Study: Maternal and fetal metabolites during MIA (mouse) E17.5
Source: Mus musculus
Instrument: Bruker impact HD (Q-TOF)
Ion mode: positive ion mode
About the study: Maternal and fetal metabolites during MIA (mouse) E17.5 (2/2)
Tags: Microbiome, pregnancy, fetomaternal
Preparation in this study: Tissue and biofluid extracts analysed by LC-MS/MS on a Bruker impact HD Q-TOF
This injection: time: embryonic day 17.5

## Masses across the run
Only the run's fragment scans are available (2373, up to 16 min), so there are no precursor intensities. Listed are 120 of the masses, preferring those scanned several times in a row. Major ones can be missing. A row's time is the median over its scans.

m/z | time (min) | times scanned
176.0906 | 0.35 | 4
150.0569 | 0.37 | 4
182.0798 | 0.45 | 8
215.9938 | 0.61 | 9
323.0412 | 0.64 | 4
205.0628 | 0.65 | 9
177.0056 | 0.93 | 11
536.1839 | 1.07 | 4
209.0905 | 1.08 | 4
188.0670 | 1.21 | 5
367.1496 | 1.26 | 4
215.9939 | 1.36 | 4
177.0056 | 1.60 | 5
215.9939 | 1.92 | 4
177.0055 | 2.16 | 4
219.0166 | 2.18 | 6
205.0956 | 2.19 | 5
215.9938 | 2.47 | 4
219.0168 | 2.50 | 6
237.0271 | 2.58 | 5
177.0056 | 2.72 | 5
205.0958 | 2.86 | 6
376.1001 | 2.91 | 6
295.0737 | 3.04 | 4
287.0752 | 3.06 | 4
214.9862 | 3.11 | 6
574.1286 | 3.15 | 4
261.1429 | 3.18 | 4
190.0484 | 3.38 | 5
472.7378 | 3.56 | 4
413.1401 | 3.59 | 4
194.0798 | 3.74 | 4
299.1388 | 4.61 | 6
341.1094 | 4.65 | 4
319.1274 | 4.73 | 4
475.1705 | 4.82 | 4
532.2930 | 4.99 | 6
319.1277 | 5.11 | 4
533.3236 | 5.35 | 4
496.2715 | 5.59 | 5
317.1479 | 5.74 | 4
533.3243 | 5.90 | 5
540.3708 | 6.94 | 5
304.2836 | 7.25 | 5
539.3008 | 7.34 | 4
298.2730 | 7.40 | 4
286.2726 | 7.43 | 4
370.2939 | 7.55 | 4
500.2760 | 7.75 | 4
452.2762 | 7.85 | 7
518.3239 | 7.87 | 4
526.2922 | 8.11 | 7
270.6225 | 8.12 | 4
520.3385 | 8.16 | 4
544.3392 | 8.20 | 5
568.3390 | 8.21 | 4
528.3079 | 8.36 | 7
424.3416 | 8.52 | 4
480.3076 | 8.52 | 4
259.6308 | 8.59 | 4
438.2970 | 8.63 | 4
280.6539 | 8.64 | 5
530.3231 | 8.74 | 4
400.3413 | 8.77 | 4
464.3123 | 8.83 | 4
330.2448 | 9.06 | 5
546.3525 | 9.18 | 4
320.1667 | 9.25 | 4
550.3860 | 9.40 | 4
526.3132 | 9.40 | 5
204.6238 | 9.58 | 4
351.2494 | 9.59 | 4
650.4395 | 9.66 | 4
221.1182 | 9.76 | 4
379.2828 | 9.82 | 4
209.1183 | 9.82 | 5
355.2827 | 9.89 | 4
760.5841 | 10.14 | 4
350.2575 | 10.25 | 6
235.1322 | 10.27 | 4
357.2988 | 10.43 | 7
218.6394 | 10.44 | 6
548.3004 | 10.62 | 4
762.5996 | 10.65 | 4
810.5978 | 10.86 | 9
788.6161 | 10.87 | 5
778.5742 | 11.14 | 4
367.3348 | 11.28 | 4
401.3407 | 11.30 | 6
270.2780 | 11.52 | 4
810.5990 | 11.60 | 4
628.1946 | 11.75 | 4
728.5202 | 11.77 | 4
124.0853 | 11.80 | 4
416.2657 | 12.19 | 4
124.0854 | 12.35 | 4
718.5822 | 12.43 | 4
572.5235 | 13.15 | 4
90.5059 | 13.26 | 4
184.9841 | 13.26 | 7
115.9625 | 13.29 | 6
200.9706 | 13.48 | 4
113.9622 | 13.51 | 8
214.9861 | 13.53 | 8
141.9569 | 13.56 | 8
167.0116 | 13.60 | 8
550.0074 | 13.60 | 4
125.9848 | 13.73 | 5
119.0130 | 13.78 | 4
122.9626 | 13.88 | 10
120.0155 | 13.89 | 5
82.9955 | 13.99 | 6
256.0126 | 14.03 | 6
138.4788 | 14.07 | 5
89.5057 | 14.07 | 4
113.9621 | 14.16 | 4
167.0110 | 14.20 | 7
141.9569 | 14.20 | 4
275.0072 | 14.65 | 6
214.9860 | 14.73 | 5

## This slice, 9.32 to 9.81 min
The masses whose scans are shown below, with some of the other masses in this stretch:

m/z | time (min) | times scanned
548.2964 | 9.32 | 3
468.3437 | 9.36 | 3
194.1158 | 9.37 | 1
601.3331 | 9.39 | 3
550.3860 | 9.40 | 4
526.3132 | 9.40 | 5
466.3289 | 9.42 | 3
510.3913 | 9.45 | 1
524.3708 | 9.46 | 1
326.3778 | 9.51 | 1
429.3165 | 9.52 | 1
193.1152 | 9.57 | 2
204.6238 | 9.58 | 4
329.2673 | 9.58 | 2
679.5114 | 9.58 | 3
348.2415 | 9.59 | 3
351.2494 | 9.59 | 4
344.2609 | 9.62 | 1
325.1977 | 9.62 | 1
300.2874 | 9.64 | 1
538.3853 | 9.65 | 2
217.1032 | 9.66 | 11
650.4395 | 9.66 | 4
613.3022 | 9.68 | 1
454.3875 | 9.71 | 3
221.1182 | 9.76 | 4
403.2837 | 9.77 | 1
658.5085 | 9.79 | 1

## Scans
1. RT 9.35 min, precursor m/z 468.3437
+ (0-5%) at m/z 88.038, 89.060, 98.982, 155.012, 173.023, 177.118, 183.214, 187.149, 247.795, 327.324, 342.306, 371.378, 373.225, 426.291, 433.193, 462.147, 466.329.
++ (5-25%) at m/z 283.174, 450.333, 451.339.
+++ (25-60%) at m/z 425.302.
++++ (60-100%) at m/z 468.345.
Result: Probably LPE O-18:0, C23H50NO6P, as [M+H]+. This scan alone may not settle the call.
Fragment ions: 88.038 C3H6NO2+; 327.324 C21H43O2+; 425.302 C21H46O6P+; 426.291 C20H45NO6P+; 450.333 C23H49NO5P+; 468.345 precursor

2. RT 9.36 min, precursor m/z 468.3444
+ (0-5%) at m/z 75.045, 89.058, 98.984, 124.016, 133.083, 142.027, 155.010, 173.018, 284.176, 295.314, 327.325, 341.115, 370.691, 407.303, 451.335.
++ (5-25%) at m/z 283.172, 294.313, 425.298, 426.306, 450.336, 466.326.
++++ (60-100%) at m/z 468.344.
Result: Tentatively the lipid LPE O-18:0 (C23H50NO6P, [M+H]+).

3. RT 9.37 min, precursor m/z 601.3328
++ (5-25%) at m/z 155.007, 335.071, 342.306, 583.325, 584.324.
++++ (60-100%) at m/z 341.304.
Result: Lipid LPI 18:0 (C27H53O12P, [M+H]+); chains and positions are not fixed.
Fragment ions: 335.071 C9H20O11P+; 341.304 C21H41O3+

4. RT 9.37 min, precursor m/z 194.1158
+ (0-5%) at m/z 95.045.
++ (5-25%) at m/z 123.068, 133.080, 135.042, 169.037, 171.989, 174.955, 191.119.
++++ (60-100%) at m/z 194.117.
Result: Best ion formula, uncertain: C11H16NO2+. This scan alone may not settle the call.

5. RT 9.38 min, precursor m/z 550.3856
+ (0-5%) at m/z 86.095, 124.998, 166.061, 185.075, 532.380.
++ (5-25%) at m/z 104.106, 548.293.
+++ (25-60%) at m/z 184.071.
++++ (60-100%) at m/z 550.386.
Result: Lipid: LPC 20:1 (C28H56NO7P, [M+H]+).
Fragment ions: 86.095 C5H12N+; 104.106 C5H14NO+; 124.998 C2H6O4P+; 166.061 C5H13NO3P+; 184.071 C5H15NO4P+; 550.386 precursor

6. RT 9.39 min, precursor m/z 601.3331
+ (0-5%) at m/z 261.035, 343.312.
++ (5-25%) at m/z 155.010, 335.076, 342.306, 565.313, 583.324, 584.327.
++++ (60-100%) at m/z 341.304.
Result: Lipid LPI 18:0 (C27H53O12P, [M+H]+); chains and positions are not fixed.
Fragment ions: 155.010 C3H8O5P+; 261.035 C6H14O9P+; 341.304 C21H41O3+

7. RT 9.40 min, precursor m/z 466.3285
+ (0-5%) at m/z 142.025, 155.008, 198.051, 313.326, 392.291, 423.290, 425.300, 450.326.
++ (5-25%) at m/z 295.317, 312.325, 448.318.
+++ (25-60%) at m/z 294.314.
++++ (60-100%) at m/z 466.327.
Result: Ion C23H49NO6P+, likely [M+H]+ of C23H48NO6P; structure open. Likely class: Glycerophospholipids.
Chance of each structure for C23H48NO6P [M+H]+: CCCCCCCCC=CCCCCCCCCNCCOP(=O)(O)OCC(O)CO (in silico): 0.09; not listed: 0.91
Fragment ions: 142.025 C2H9NO4P+; 155.008 C3H8O5P+; 198.051 C5H13NO5P+; 294.314 C20H40N+; 312.325 C20H42NO+; 392.291 C20H43NO4P+; 425.300 C21H46O6P+; 448.318 C23H47NO5P+; 466.327 precursor

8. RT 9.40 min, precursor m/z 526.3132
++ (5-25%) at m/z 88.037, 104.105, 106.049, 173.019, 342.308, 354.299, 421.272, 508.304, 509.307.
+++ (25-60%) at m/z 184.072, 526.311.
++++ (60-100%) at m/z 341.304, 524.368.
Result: Ion formula C24H49NO9P+; adduct and structure open.
Fragment ions: 106.049 C3H8NO3+; 173.019 C3H10O6P+; 184.072 C5H15NO4P+; 341.304 C21H41O3+; 354.299 C21H40NO3+; 526.311 precursor

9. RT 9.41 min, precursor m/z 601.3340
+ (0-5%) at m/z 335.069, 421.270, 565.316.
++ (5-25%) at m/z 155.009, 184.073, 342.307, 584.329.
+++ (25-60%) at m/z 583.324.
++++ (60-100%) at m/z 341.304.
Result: Lipid LPI 18:0 (C27H53O12P, [M+H]+); chains and positions are not fixed.
Fragment ions: 155.009 C3H8O5P+; 335.069 C9H20O11P+; 341.304 C21H41O3+; 421.270 C21H42O6P+

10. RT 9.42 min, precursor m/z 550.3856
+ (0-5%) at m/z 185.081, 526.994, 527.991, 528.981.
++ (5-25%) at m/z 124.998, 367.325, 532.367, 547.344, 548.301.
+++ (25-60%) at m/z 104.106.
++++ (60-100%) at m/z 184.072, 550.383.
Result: [M+H]+ of LPC 20:1, C28H56NO7P (rule-based lipid annotation).
Fragment ions: 104.106 C5H14NO+; 124.998 C2H6O4P+; 184.072 C5H15NO4P+; 550.383 precursor

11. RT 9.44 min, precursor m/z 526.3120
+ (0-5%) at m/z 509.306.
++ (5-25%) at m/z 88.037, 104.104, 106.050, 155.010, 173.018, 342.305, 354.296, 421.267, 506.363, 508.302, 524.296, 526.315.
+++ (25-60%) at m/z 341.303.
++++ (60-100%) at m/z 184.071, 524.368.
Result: Ion formula C24H49NO9P+; adduct and structure open. Likely class: Glycerophospholipids.
Fragment ions: 106.050 C3H8NO3+; 155.010 C3H8O5P+; 184.071 C5H15NO4P+; 341.303 C21H41O3+; 354.296 C21H40NO3+; 421.267 C21H42O6P+; 508.302 C24H47NO8P+; 526.315 precursor

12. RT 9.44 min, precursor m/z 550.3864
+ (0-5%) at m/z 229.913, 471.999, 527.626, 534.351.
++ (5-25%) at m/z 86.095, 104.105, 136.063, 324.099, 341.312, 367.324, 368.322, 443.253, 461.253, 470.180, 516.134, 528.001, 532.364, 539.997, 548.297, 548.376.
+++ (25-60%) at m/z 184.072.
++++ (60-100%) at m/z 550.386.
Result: lysophosphatidylcholine; LPC 20:1; C28H56NO7P; [M+H]+.
Fragment ions: 86.095 C5H12N+; 104.105 C5H14NO+; 184.072 C5H15NO4P+; 534.351 C27H53NO7P+; 550.386 precursor

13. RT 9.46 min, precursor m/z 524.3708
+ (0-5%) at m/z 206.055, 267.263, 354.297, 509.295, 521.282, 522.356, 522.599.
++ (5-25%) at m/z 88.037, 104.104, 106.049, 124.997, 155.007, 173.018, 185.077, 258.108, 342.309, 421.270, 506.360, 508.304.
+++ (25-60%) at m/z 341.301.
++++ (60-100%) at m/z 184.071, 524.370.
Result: Ion formula C26H55NO7P+; adduct and structure open. Likely class: Glycerophospholipids.
Fragment ions: 88.037 C3H6NO2+; 106.049 C3H8NO3+; 173.018 C3H10O6P+; 184.071 C5H15NO4P+; 206.055 C7H13NO4P+; 258.108 C8H21NO6P+; 341.301 C21H41O3+; 354.297 C21H40NO3+; 421.270 C21H42O6P+; 506.360 C26H53NO6P+; 524.370 precursor

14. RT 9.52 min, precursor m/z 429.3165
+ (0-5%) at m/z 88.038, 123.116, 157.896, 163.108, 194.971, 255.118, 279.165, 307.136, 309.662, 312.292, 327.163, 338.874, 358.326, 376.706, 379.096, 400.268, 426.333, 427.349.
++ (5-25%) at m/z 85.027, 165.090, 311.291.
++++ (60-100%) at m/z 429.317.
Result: Small ions: 123.116 C9H15+, 88.038 C3H6NO2+. No confident formula. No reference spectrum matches.

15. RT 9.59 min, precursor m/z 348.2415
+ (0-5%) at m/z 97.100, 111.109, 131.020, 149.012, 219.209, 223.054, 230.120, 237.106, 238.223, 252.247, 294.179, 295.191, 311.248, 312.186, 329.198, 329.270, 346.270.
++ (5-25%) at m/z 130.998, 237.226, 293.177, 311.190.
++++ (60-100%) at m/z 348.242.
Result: Small ions: 97.100 C7H13+. No confident formula. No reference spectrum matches.

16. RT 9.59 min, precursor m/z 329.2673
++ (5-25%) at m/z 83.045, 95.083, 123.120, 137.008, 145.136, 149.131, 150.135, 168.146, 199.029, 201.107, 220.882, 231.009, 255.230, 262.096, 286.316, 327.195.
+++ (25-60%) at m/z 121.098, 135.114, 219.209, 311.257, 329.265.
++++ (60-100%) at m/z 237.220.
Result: Probably MG 16:1, C19H36O4, as [M+H]+.
Fragment ions: 149.131 C11H17+; 219.209 C16H27+; 237.220 C16H29O+; 255.230 C16H31O2+; 311.257 C19H35O3+; 329.265 precursor

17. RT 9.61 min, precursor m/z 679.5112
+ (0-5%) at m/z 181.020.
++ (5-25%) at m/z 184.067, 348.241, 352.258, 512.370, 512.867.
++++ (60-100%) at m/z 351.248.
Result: Appears at about the same time as scan 16, and together they fit one molecule, C19H36O4, as [M+H]+ there and [2M+Na]+ here. Tentatively the lipid MG 16:1 (C19H36O4, [2M+Na]+). This ion alone may not settle the call.
Fragment ions: 352.258 C21H36O4+•

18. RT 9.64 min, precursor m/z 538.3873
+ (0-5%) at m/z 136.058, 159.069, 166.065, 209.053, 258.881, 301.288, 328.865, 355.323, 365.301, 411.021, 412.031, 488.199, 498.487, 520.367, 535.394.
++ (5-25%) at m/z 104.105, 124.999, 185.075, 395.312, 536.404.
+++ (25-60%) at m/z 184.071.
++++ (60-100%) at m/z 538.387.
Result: Level 3: LPC 19:0 | C27H56NO7P | [M+H]+.
Fragment ions: 104.105 C5H14NO+; 124.999 C2H6O4P+; 184.071 C5H15NO4P+; 395.312 C24H43O4+; 538.387 precursor

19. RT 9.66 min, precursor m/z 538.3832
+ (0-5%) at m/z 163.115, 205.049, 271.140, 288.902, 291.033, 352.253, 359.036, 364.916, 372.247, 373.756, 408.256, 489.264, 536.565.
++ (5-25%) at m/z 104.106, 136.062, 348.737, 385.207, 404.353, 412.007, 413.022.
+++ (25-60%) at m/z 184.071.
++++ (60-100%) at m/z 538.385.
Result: LPC 19:0, C27H56NO7P, [M+H]+; lysophosphatidylcholine by its class-specific fragments.
Fragment ions: 104.106 C5H14NO+; 184.071 C5H15NO4P+; 372.247 C16H39NO6P+; 538.385 precursor

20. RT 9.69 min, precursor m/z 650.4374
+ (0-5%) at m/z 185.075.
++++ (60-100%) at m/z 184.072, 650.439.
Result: Ion formula C33H65NO9P+; adduct and structure open. Likely class: Glycerophospholipids.
Fragment ions: 184.072 C5H15NO4P+; 650.439 precursor

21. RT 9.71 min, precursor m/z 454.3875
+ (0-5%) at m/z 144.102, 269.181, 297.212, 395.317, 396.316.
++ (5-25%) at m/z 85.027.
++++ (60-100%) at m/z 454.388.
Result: Tentatively the lipid CAR 20:1 (C27H52NO4, [M]+).
Fragment ions: 85.027 C4H5O2+; 144.102 C7H14NO2+; 454.388 precursor

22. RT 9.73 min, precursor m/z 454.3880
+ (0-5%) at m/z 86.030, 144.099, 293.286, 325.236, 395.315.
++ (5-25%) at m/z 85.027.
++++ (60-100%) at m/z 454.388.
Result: Tentatively the lipid CAR 20:1 (C27H52NO4, [M]+).
Fragment ions: 85.027 C4H5O2+; 325.236 C19H33O4+; 454.388 precursor

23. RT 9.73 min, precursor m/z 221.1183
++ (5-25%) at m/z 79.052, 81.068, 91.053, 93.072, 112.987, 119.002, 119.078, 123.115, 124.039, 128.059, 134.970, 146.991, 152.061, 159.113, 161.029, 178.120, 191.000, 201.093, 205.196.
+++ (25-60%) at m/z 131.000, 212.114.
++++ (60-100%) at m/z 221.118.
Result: No confident formula. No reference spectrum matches.

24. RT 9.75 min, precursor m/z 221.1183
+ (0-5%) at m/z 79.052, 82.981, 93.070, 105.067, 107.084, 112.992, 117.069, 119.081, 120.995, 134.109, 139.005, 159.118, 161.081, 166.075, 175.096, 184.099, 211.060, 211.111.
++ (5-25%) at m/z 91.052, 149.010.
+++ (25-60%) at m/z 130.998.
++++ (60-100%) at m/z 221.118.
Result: Small ions: 93.070 C7H9+. No confident formula. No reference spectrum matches.

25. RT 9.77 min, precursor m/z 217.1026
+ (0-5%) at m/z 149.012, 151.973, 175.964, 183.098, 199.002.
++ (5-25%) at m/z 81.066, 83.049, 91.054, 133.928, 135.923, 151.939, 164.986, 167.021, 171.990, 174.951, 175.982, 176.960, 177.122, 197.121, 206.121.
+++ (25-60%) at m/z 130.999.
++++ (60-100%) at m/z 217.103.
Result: No confident formula. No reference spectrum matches.

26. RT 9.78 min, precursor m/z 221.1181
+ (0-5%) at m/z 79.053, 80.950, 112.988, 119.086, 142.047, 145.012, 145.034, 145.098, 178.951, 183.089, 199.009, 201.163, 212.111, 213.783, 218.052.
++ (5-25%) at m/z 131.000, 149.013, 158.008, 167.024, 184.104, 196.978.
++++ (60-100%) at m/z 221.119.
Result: Small ions: 119.086 C9H11+, 79.053 C6H7+. No confident formula. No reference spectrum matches.

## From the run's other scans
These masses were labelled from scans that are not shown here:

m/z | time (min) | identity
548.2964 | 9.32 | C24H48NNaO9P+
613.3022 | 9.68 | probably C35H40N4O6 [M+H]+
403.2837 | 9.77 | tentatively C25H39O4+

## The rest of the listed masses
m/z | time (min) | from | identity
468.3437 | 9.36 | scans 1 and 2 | likely LPE O-18:0, C23H50NO6P [M+H]+
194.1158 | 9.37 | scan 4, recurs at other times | tentatively C11H16NO2+ (perhaps background, or a peak's tail)
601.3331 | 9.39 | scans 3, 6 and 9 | LPI 18:0, C27H53O12P [M+H]+
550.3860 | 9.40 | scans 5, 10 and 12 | LPC 20:1, C28H56NO7P [M+H]+
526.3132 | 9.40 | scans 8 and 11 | C24H49NO9P+
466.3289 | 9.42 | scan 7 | probably C23H48NO6P [M+H]+
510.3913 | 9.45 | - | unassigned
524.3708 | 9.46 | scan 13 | C26H55NO7P+
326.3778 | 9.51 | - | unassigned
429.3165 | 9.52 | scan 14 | unassigned
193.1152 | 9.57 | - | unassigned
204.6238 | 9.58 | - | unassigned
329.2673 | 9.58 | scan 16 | likely MG 16:1, C19H36O4 [M+H]+
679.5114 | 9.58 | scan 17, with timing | probably [2M+Na]+ of the molecule that gives 329.2673 (likely MG 16:1)
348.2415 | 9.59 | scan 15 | unassigned
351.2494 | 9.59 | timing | probably [M+Na]+ of the molecule that gives 329.2673 (likely MG 16:1)
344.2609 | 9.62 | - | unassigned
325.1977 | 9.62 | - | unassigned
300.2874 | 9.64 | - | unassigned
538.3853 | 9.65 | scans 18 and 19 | LPC 19:0, C27H56NO7P [M+H]+
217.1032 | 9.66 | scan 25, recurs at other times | unassigned (perhaps background, or a peak's tail)
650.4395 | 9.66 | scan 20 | C33H65NO9P+
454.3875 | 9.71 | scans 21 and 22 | tentatively CAR 20:1, C27H52NO4 [M]+
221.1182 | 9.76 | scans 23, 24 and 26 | unassigned
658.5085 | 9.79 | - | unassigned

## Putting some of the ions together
- At 9.58 min, 3 masses probably come from one molecule, likely MG 16:1 (C19H36O4): 329.2673 [M+H]+, 351.2494 [M+Na]+ and 679.5114 [2M+Na]+.